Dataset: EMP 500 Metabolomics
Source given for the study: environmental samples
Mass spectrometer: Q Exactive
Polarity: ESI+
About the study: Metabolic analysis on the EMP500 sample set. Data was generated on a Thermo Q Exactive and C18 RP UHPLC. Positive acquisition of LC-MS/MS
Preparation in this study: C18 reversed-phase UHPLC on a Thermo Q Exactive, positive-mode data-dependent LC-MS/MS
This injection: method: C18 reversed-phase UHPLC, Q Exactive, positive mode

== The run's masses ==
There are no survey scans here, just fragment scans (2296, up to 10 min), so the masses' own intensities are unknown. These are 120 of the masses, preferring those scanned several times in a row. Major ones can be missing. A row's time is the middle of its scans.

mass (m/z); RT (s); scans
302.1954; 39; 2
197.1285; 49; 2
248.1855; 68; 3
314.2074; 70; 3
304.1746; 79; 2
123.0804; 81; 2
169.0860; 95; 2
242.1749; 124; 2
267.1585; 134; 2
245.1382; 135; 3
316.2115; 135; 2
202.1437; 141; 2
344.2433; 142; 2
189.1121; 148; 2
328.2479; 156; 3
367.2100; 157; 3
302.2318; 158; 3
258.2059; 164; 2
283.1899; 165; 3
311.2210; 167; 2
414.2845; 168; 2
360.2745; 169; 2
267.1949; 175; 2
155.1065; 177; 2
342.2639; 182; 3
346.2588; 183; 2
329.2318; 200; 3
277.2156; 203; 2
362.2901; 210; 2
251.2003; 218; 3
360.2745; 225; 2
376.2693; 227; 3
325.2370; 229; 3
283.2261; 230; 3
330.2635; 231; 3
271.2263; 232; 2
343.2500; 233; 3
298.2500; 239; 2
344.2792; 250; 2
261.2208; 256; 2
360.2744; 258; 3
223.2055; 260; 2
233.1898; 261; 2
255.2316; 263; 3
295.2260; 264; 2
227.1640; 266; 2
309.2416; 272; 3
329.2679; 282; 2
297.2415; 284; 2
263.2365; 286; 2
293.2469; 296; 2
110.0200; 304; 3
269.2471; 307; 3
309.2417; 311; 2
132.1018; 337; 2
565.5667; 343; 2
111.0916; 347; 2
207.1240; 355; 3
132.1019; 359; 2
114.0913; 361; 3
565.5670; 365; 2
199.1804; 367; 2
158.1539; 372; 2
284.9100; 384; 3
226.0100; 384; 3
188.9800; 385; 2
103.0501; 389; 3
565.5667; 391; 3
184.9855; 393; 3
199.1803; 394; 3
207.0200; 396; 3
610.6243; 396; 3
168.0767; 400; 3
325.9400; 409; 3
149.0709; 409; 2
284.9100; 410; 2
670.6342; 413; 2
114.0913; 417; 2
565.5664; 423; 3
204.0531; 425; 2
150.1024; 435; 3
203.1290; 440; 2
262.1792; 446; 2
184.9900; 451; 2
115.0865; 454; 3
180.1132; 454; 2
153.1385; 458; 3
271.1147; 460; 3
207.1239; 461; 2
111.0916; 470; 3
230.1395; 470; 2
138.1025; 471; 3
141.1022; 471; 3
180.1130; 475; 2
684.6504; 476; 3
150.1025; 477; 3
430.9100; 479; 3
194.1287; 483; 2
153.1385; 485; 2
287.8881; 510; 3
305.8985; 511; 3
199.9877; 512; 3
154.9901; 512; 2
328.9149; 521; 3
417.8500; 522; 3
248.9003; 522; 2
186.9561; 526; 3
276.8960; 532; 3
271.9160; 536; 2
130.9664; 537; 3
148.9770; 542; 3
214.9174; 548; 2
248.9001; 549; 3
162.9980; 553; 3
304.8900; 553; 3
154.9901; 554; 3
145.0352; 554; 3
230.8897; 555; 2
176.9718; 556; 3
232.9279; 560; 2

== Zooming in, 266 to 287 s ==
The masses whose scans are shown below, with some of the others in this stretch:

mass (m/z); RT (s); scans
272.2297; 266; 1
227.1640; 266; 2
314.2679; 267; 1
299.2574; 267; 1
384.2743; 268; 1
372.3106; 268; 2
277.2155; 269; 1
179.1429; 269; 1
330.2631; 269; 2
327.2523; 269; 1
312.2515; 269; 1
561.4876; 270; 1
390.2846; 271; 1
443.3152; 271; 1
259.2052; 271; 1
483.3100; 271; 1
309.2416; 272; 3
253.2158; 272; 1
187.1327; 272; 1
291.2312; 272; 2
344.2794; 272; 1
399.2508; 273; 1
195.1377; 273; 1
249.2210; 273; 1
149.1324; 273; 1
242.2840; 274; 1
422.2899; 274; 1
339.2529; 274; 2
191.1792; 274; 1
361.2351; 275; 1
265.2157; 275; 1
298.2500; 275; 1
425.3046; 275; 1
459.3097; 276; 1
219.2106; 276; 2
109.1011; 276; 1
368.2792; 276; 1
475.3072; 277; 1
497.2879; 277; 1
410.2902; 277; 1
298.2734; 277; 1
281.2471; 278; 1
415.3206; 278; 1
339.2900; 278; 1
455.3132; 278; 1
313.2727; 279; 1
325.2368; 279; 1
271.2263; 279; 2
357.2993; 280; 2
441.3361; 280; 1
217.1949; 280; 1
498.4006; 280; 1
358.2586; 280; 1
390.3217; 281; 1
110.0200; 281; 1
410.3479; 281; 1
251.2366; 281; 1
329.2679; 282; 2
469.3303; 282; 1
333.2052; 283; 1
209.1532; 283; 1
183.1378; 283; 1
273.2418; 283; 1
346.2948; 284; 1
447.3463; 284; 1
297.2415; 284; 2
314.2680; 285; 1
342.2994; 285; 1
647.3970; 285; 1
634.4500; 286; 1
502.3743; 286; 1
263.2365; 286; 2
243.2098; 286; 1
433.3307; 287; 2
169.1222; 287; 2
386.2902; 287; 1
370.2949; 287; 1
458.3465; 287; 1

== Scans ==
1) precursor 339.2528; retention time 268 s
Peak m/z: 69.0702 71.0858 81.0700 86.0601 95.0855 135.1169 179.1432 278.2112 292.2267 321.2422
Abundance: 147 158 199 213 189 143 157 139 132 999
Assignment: Ion C20H35O4+, likely [M+H]+ of C20H34O4; structure open. Confidence 0.79.
Annotated peaks:
- 321.2422 = C20H33O3+
- 179.1432 = C12H19O+
- 135.1169 = C10H15+
- 95.0855 = C7H11+
- 81.0700 = C6H9+
- 71.0858 = C5H11+
- 69.0702 = C5H9+

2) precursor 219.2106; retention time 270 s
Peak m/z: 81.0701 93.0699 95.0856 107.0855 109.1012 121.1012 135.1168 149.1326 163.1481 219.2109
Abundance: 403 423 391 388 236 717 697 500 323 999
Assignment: Ion formula C16H27+; adduct and structure open. Confidence 1.00.
Annotated peaks:
- 219.2109 = precursor
- 163.1481 = C12H19+
- 149.1326 = C11H17+
- 135.1168 = C10H15+
- 109.1012 = C8H13+
- 107.0855 = C8H11+
- 95.0856 = C7H11+
- 93.0699 = C7H9+
- 81.0701 = C6H9+

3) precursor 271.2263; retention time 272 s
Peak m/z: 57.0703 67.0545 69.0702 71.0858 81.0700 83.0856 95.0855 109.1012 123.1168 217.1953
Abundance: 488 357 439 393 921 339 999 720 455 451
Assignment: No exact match. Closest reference: Neodihydroprotolichesterinic acid, CC1C(=O)OC(CCCCCCCCCC(C)(C)C)C1C(=O)O ([M+H]+ 327.2530), shifted by -56.0262 (-C3H4O). So [M+H]+ of C16H30O3. The scaffold is a hypothesis.
Annotated peaks:
- 217.1953 = C16H25+
- 123.1168 = C9H15+
- 109.1012 = C8H13+
- 95.0855 = C7H11+
- 83.0856 = C6H11+
- 81.0700 = C6H9+
- 71.0858 = C5H11+
- 69.0702 = C5H9+
- 67.0545 = C5H7+
- 57.0703 = C4H9+

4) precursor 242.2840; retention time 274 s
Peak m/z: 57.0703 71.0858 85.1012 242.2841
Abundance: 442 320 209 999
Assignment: Ion formula C16H36N+; adduct and structure open. Confidence 1.00.
Annotated peaks:
- 242.2841 = precursor
- 85.1012 = C6H13+
- 71.0858 = C5H11+
- 57.0703 = C4H9+

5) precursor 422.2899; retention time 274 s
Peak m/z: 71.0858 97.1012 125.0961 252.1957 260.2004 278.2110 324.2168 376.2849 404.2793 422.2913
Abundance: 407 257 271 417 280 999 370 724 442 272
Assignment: Ion C24H40NO5+, likely [M+H]+ of C24H39NO5; structure open. Confidence 0.98.
Annotated peaks:
- 422.2913 = precursor
- 404.2793 = C24H38NO4+
- 376.2849 = C23H38NO3+
- 324.2168 = C18H30NO4+
- 278.2110 = C17H28NO2+
- 260.2004 = C17H26NO+
- 252.1957 = C15H26NO2+
- 125.0961 = C8H13O+
- 97.1012 = C7H13+
- 71.0858 = C5H11+

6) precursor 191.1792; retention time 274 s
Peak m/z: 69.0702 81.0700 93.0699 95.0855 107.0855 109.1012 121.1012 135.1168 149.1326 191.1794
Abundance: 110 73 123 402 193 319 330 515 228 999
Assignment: Ion formula C14H23+; adduct and structure open. Confidence 1.00.
Annotated peaks:
- 191.1794 = precursor
- 149.1326 = C11H17+
- 135.1168 = C10H15+
- 109.1012 = C8H13+
- 107.0855 = C8H11+
- 95.0855 = C7H11+
- 93.0699 = C7H9+
- 81.0700 = C6H9+
- 69.0702 = C5H9+

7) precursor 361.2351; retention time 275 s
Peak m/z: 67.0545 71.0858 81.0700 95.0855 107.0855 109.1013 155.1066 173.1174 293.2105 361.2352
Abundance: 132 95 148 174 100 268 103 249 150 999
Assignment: Appears at about the same time as scan 1, and the two masses fit one molecule, C20H34O4, as [M+H]+ there and [M+Na]+ here. That would make the ion C20H34NaO4+.
Annotated peaks:
- 361.2352 = precursor
- 293.2105 = C18H29O3+
- 173.1174 = C9H17O3+
- 155.1066 = C9H15O2+
- 109.1013 = C8H13+
- 107.0855 = C8H11+
- 95.0855 = C7H11+
- 81.0700 = C6H9+
- 71.0858 = C5H11+
- 67.0545 = C5H7+

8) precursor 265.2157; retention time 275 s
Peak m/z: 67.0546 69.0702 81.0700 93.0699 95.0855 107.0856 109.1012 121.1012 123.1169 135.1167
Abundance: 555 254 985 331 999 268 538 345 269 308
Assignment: Ion formula C17H29O2+; adduct and structure open. Confidence 1.00.
Annotated peaks:
- 135.1167 = C10H15+
- 123.1169 = C9H15+
- 109.1012 = C8H13+
- 107.0856 = C8H11+
- 95.0855 = C7H11+
- 93.0699 = C7H9+
- 81.0700 = C6H9+
- 69.0702 = C5H9+
- 67.0546 = C5H7+

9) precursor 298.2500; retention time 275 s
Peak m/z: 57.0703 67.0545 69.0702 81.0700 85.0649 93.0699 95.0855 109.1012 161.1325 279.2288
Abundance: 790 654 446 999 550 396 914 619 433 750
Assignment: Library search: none. No confident formula. By mass alone: 161.1325 C12H17+, 109.1012 C8H13+, 95.0855 C7H11+, 93.0699 C7H9+, 85.0649 C5H9O+, 81.0700 C6H9+, 69.0702 C5H9+, 67.0545 C5H7+, 57.0703 C4H9+.

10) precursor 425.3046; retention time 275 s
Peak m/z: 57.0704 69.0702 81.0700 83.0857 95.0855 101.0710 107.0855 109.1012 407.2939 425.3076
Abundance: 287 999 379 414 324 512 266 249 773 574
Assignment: Ion formula C28H41O3+; adduct and structure open. This scan alone may not settle the call. Confidence 0.98.
Annotated peaks:
- 425.3076 = precursor
- 407.2939 = C28H39O2+
- 109.1012 = C8H13+
- 107.0855 = C8H11+
- 95.0855 = C7H11+
- 83.0857 = C6H11+
- 81.0700 = C6H9+
- 69.0702 = C5H9+
- 57.0704 = C4H9+

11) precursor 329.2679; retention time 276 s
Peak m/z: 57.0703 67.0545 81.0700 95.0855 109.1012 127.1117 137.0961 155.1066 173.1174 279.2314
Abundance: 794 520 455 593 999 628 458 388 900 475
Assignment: Ion C19H37O4+, likely [M+H]+ of C19H36O4; structure open. Confidence 0.96.
Annotated peaks:
- 279.2314 = C18H31O2+
- 173.1174 = C9H17O3+
- 155.1066 = C9H15O2+
- 137.0961 = C9H13O+
- 127.1117 = C8H15O+
- 109.1012 = C8H13+
- 95.0855 = C7H11+
- 81.0700 = C6H9+
- 67.0545 = C5H7+
- 57.0703 = C4H9+

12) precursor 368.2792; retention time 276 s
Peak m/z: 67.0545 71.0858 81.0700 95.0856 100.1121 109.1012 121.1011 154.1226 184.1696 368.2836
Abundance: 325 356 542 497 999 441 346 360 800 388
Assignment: Ion formula C21H38NO4+; adduct and structure open. Confidence 0.99.
Annotated peaks:
- 368.2836 = precursor
- 184.1696 = C11H22NO+
- 154.1226 = C9H16NO+
- 109.1012 = C8H13+
- 95.0856 = C7H11+
- 81.0700 = C6H9+
- 71.0858 = C5H11+
- 67.0545 = C5H7+

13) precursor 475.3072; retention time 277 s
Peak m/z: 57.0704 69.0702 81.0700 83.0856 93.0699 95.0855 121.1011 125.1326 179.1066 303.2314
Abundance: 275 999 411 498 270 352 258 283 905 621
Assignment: Ion formula probably C28H43O6+. This scan alone may not settle the call. Confidence 0.83.
Annotated peaks:
- 303.2314 = C20H31O2+
- 179.1066 = C11H15O2+
- 125.1326 = C9H17+
- 95.0855 = C7H11+
- 93.0699 = C7H9+
- 83.0856 = C6H11+
- 81.0700 = C6H9+
- 69.0702 = C5H9+
- 57.0704 = C4H9+

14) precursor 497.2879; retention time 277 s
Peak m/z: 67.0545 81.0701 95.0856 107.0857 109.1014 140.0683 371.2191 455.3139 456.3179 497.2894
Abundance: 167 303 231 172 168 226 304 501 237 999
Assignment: Ion C28H42NaO6+, likely [M+Na]+ of C28H42O6; structure open. This scan alone may not settle the call. Confidence 0.79.
Annotated peaks:
- 497.2894 = precursor
- 371.2191 = C21H32NaO4+
- 109.1014 = C8H13+
- 107.0857 = C8H11+
- 95.0856 = C7H11+
- 81.0701 = C6H9+
- 67.0545 = C5H7+

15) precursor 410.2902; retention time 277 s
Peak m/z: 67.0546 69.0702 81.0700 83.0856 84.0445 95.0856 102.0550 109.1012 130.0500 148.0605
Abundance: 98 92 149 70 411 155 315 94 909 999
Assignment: Ion C23H40NO5+, likely [M+H]+ of C23H39NO5; structure open. Confidence 0.96. Likely class: Carboxylic acids and derivatives.
Annotated peaks:
- 148.0605 = C5H10NO4+
- 130.0500 = C5H8NO3+
- 109.1012 = C8H13+
- 102.0550 = C4H8NO2+
- 95.0856 = C7H11+
- 84.0445 = C4H6NO+
- 83.0856 = C6H11+
- 81.0700 = C6H9+
- 69.0702 = C5H9+
- 67.0546 = C5H7+

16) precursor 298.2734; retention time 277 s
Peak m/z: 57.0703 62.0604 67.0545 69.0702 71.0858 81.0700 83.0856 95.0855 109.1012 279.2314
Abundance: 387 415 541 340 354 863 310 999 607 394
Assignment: Lipid: NAE 16:1 (C18H35NO2, [M+H]+).
Annotated peaks:
- 109.1012 = C8H13+
- 95.0855 = C7H11+
- 83.0856 = C6H11+
- 81.0700 = C6H9+
- 71.0858 = C5H11+
- 69.0702 = C5H9+
- 67.0545 = C5H7+
- 62.0604 = C2H8NO+
- 57.0703 = C4H9+

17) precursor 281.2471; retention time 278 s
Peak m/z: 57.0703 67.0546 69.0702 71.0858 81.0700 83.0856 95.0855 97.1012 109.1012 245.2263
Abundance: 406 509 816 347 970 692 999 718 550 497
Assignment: Ion formula C18H33O2+; adduct and structure open. Confidence 1.00.
Annotated peaks:
- 245.2263 = C18H29+
- 109.1012 = C8H13+
- 97.1012 = C7H13+
- 95.0855 = C7H11+
- 83.0856 = C6H11+
- 81.0700 = C6H9+
- 71.0858 = C5H11+
- 69.0702 = C5H9+
- 67.0546 = C5H7+
- 57.0703 = C4H9+

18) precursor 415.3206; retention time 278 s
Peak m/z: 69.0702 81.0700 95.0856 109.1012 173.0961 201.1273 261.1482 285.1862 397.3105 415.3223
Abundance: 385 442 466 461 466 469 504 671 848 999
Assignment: Ion formula C27H43O3+; adduct and structure open. Confidence 1.00.
Annotated peaks:
- 415.3223 = precursor
- 397.3105 = C27H41O2+
- 285.1862 = C19H25O2+
- 261.1482 = C16H21O3+
- 201.1273 = C14H17O+
- 173.0961 = C12H13O+
- 109.1012 = C8H13+
- 95.0856 = C7H11+
- 81.0700 = C6H9+
- 69.0702 = C5H9+

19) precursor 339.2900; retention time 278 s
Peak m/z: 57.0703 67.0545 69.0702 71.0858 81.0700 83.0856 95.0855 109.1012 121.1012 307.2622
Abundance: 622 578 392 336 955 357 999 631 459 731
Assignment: Ion formula C21H39O3+; adduct and structure open. Confidence 1.00.
Annotated peaks:
- 307.2622 = C20H35O2+
- 109.1012 = C8H13+
- 95.0855 = C7H11+
- 83.0856 = C6H11+
- 81.0700 = C6H9+
- 71.0858 = C5H11+
- 69.0702 = C5H9+
- 67.0545 = C5H7+
- 57.0703 = C4H9+

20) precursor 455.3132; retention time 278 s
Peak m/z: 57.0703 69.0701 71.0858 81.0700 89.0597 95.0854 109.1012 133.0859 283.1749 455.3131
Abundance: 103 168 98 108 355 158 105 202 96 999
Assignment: Ion formula probably C29H43O4+. This scan alone may not settle the call. Confidence 0.65.
Annotated peaks:
- 455.3131 = precursor
- 109.1012 = C8H13+
- 95.0854 = C7H11+
- 81.0700 = C6H9+
- 71.0858 = C5H11+
- 69.0701 = C5H9+
- 57.0703 = C4H9+

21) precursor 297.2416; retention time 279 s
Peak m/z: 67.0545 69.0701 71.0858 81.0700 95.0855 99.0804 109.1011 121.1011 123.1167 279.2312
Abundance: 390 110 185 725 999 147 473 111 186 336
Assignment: Tentatively the lipid FA 18:1;O2 (C18H34O4, [M+H-H2O]+). Confidence 0.55.
Annotated peaks:
- 279.2312 = C18H31O2+
- 123.1167 = C9H15+
- 109.1011 = C8H13+
- 99.0804 = C6H11O+
- 95.0855 = C7H11+
- 81.0700 = C6H9+
- 71.0858 = C5H11+
- 69.0701 = C5H9+
- 67.0545 = C5H7+

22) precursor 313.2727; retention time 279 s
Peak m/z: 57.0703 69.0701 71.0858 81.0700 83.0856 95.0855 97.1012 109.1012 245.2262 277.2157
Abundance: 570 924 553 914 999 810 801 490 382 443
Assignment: Ion formula C19H37O3+; adduct and structure open. Confidence 1.00.
Annotated peaks:
- 245.2262 = C18H29+
- 109.1012 = C8H13+
- 97.1012 = C7H13+
- 95.0855 = C7H11+
- 83.0856 = C6H11+
- 81.0700 = C6H9+
- 71.0858 = C5H11+
- 69.0701 = C5H9+
- 57.0703 = C4H9+

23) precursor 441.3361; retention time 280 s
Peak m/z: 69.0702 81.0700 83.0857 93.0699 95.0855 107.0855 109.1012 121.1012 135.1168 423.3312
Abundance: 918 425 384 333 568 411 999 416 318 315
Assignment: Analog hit: enoxolone | CC1(C(=O)O)CCC2(C)CCC3(C)C(=CC(=O)C4C5(C)CCC(O)C(C)(C)C5CCC43C)C2C1 | [M+H-H2O]+ | delta -12.0000 | -C. Ion formula C29H45O3+. The link is tentative.
Annotated peaks:
- 135.1168 = C10H15+
- 109.1012 = C8H13+
- 107.0855 = C8H11+
- 95.0855 = C7H11+
- 93.0699 = C7H9+
- 83.0857 = C6H11+
- 81.0700 = C6H9+
- 69.0702 = C5H9+

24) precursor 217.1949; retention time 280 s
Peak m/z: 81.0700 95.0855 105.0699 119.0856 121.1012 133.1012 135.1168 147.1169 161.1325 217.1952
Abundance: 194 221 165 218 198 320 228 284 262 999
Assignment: Ion formula C16H25+; adduct and structure open. Confidence 1.00.
Annotated peaks:
- 217.1952 = precursor
- 161.1325 = C12H17+
- 147.1169 = C11H15+
- 135.1168 = C10H15+
- 133.1012 = C10H13+
- 119.0856 = C9H11+
- 105.0699 = C8H9+
- 95.0855 = C7H11+
- 81.0700 = C6H9+

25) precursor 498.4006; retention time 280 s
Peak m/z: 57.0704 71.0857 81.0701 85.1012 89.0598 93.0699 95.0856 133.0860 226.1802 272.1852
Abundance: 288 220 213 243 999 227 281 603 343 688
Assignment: Ion formula C25H56NO8+; adduct and structure open. This scan alone may not settle the call. Confidence 0.96.
Annotated peaks:
- 272.1852 = C14H26NO4+
- 226.1802 = C13H24NO2+
- 133.0860 = C6H13O3+
- 95.0856 = C7H11+
- 93.0699 = C7H9+
- 89.0598 = C4H9O2+
- 85.1012 = C6H13+
- 81.0701 = C6H9+
- 71.0857 = C5H11+
- 57.0704 = C4H9+

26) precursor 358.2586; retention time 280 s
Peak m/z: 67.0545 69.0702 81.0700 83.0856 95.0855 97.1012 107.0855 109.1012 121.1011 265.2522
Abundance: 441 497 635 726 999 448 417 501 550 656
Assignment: Ion formula probably C19H36NO5+. Confidence 0.80.
Annotated peaks:
- 265.2522 = C18H33O+
- 109.1012 = C8H13+
- 107.0855 = C8H11+
- 97.1012 = C7H13+
- 95.0855 = C7H11+
- 83.0856 = C6H11+
- 81.0700 = C6H9+
- 69.0702 = C5H9+
- 67.0545 = C5H7+

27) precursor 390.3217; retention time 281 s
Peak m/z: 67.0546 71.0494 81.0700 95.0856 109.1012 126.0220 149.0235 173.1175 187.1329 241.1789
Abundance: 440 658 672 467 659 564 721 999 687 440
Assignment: Ion C21H44NO5+, likely [M+NH4]+ of C21H40O5; structure open. Confidence 0.92.
Annotated peaks:
- 187.1329 = C10H19O3+
- 173.1175 = C9H17O3+
- 109.1012 = C8H13+
- 95.0856 = C7H11+
- 81.0700 = C6H9+
- 71.0494 = C4H7O+
- 67.0546 = C5H7+

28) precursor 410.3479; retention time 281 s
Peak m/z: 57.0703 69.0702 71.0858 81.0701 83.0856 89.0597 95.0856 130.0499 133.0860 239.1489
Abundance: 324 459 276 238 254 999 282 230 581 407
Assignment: Ion formula probably C21H48NO6+. This scan alone may not settle the call. Confidence 0.87.
Annotated peaks:
- 239.1489 = C10H23O6+
- 95.0856 = C7H11+
- 83.0856 = C6H11+
- 81.0701 = C6H9+
- 71.0858 = C5H11+
- 69.0702 = C5H9+
- 57.0703 = C4H9+

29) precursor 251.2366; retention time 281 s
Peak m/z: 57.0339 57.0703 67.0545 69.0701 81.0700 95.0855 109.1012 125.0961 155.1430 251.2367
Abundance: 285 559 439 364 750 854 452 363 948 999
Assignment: Ion formula C17H31O+; adduct and structure open. Confidence 1.00.
Annotated peaks:
- 251.2367 = precursor
- 155.1430 = C10H19O+
- 125.0961 = C8H13O+
- 109.1012 = C8H13+
- 95.0855 = C7H11+
- 81.0700 = C6H9+
- 69.0701 = C5H9+
- 67.0545 = C5H7+
- 57.0703 = C4H9+
- 57.0339 = C3H5O+

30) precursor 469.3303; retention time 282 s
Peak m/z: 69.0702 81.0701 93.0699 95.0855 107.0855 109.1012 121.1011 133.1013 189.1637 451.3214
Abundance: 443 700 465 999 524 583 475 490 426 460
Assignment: [M+H]+ of C30H44O4; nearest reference CC1(C(=O)O)CCC2(C)CCC3(C)C(=C2C1)CC(=O)C1C2(C)CCC(=O)C(C)(C)C2CCC13C, or a close isomer.
Annotated peaks:
- 451.3214 = C30H43O3+
- 189.1637 = C14H21+
- 133.1013 = C10H13+
- 109.1012 = C8H13+
- 107.0855 = C8H11+
- 95.0855 = C7H11+
- 93.0699 = C7H9+
- 81.0701 = C6H9+
- 69.0702 = C5H9+

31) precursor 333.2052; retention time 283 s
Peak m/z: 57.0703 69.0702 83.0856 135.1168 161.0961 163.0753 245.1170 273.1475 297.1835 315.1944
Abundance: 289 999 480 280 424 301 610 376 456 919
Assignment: Ion formula C20H29O4+; adduct and structure open. Confidence 1.00.
Annotated peaks:
- 315.1944 = C20H27O3+
- 297.1835 = C20H25O2+
- 273.1475 = C17H21O3+
- 245.1170 = C15H17O3+
- 163.0753 = C10H11O2+
- 161.0961 = C11H13O+
- 135.1168 = C10H15+
- 83.0856 = C6H11+
- 69.0702 = C5H9+
- 57.0703 = C4H9+

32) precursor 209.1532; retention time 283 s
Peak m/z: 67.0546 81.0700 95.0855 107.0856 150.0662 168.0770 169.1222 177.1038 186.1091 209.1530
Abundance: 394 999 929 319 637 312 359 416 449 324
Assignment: Ion formula C13H21O2+; adduct and structure open. Confidence 1.00.
Annotated peaks:
- 209.1530 = precursor
- 169.1222 = C10H17O2+
- 107.0856 = C8H11+
- 95.0855 = C7H11+
- 81.0700 = C6H9+
- 67.0546 = C5H7+

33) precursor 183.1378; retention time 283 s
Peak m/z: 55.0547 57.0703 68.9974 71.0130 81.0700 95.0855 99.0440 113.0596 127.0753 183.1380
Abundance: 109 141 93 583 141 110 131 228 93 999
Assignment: Ion formula C11H19O2+; adduct and structure open. Confidence 1.00.
Annotated peaks:
- 183.1380 = precursor
- 127.0753 = C7H11O2+
- 113.0596 = C6H9O2+
- 99.0440 = C5H7O2+
- 95.0855 = C7H11+
- 81.0700 = C6H9+
- 71.0130 = C3H3O2+
- 68.9974 = C3HO2+
- 57.0703 = C4H9+
- 55.0547 = C4H7+

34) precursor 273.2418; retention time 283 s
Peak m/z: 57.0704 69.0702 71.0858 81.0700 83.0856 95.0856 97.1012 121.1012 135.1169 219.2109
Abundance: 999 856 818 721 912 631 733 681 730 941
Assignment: Ion C16H33O3+, likely [M+H]+ of C16H32O3; structure open. Confidence 0.99.
Annotated peaks:
- 219.2109 = C16H27+
- 135.1169 = C10H15+
- 97.1012 = C7H13+
- 95.0856 = C7H11+
- 83.0856 = C6H11+
- 81.0700 = C6H9+
- 71.0858 = C5H11+
- 69.0702 = C5H9+
- 57.0704 = C4H9+

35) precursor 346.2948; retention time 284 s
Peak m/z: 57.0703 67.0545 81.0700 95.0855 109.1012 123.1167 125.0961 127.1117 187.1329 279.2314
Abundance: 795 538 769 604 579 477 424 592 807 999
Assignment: Appears at about the same time as scan 11, and together they fit one molecule, C19H36O4, as [M+H]+ there and [M+NH4]+ here. That would make the ion C19H40NO4+.
Annotated peaks:
- 279.2314 = C18H31O2+
- 187.1329 = C10H19O3+
- 127.1117 = C8H15O+
- 125.0961 = C8H13O+
- 123.1167 = C9H15+
- 109.1012 = C8H13+
- 95.0855 = C7H11+
- 81.0700 = C6H9+
- 67.0545 = C5H7+
- 57.0703 = C4H9+

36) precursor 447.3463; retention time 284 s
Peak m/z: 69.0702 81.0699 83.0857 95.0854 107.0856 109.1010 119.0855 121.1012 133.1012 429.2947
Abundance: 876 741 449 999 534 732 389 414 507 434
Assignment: Ion formula C28H47O4+; adduct and structure open. Confidence 0.93.
Annotated peaks:
- 133.1012 = C10H13+
- 119.0855 = C9H11+
- 109.1010 = C8H13+
- 107.0856 = C8H11+
- 95.0854 = C7H11+
- 83.0857 = C6H11+
- 81.0699 = C6H9+
- 69.0702 = C5H9+

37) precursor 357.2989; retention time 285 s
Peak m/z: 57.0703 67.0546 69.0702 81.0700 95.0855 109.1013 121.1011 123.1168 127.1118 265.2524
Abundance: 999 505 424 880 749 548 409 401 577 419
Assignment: Lipid MG 18:1 (C21H40O4, [M+H]+); chains and positions are not fixed. Confidence 0.94.
Annotated peaks:
- 265.2524 = C18H33O+
- 127.1118 = C8H15O+
- 123.1168 = C9H15+
- 109.1013 = C8H13+
- 95.0855 = C7H11+
- 81.0700 = C6H9+
- 69.0702 = C5H9+
- 67.0546 = C5H7+
- 57.0703 = C4H9+

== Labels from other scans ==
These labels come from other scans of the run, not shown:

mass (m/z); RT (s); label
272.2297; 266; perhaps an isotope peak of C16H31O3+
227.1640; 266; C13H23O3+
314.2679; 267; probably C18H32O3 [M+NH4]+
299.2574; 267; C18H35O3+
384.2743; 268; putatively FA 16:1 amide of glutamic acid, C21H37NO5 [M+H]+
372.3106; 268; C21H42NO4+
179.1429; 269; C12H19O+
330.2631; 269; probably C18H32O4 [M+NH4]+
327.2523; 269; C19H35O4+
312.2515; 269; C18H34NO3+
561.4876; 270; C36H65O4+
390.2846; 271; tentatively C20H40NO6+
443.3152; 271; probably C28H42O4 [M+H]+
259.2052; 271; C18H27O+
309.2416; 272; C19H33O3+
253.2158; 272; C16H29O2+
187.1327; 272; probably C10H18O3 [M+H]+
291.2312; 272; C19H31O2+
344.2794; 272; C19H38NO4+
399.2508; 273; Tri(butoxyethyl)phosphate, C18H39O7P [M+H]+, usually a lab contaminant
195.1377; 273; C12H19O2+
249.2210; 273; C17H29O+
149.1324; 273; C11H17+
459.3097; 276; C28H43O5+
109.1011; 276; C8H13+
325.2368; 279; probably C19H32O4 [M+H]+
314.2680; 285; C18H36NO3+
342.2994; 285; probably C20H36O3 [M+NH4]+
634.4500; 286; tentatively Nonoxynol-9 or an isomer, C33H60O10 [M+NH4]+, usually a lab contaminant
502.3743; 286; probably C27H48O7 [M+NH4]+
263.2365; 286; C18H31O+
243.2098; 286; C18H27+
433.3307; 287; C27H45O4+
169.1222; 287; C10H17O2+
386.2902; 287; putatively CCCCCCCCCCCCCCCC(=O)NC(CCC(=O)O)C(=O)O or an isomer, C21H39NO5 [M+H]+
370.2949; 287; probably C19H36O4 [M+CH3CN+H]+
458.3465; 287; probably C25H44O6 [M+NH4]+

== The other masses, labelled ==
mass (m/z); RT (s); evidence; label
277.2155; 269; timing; probably [M+H-2H2O]+ of the molecule that gives 330.2631 (C18H32O4)
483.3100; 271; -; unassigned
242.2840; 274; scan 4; C16H36N+
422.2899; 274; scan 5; probably C24H39NO5 [M+H]+
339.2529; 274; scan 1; probably C20H34O4 [M+H]+
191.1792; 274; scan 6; C14H23+
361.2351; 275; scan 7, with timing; probably [M+Na]+ of the molecule that gives 339.2529 (C20H34O4)
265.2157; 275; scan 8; C17H29O2+
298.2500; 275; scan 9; unassigned
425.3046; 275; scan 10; probably C28H41O3+
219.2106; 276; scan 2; C16H27+
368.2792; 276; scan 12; C21H38NO4+
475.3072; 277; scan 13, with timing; probably [M+H]+ of the molecule that gives 497.2879 (C28H42O6)
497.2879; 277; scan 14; probably C28H42O6 [M+Na]+
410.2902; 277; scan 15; probably C23H39NO5 [M+H]+
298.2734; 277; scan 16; NAE 16:1, C18H35NO2 [M+H]+
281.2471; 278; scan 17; C18H33O2+
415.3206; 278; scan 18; C27H43O3+
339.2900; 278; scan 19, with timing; probably [M+H-H2O]+ of the molecule that gives 357.2993 (MG 18:1)
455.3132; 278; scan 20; tentatively C29H43O4+
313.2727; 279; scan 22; C19H37O3+
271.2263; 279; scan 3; probably C16H30O3 [M+H]+
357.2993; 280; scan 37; MG 18:1, C21H40O4 [M+H]+
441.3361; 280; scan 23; C29H45O3+
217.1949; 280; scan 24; C16H25+
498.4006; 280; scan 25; probably C25H56NO8+
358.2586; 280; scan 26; tentatively C19H36NO5+
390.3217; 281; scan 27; probably C21H40O5 [M+NH4]+
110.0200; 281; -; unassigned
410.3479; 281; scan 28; tentatively C21H48NO6+
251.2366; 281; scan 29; C17H31O+
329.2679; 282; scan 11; probably C19H36O4 [M+H]+
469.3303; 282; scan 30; tentatively CC1(C(=O)O)CCC2(C)CCC3(C)C(=C2C1)CC(=O)C1C2(C)CCC(=O)C(C)(C)C2CCC13C or an isomer, C30H44O4 [M+H]+
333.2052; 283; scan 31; C20H29O4+
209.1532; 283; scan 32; C13H21O2+
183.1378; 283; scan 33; C11H19O2+
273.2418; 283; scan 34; probably C16H32O3 [M+H]+
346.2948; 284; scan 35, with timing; probably [M+NH4]+ of the molecule that gives 329.2679 (C19H36O4)
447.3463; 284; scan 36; C28H47O4+
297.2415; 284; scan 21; tentatively FA 18:1;O2, C18H34O4 [M+H-H2O]+
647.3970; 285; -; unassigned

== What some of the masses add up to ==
- At 269 s, 2 masses probably come from one molecule, C18H32O4: 330.2631 [M+NH4]+ and 277.2155 [M+H-2H2O]+.
- At 274 s, 2 masses probably come from one molecule, C20H34O4: 339.2529 [M+H]+ and 361.2351 [M+Na]+.
- At 277 s, 2 masses probably come from one molecule, C28H42O6: 497.2879 [M+Na]+ and 475.3072 [M+H]+.
- At 280 s, 2 masses probably come from one molecule, MG 18:1 (C21H40O4): 357.2993 [M+H]+ and 339.2900 [M+H-H2O]+.
- At 282 s, 2 masses probably come from one molecule, C19H36O4: 329.2679 [M+H]+ and 346.2948 [M+NH4]+.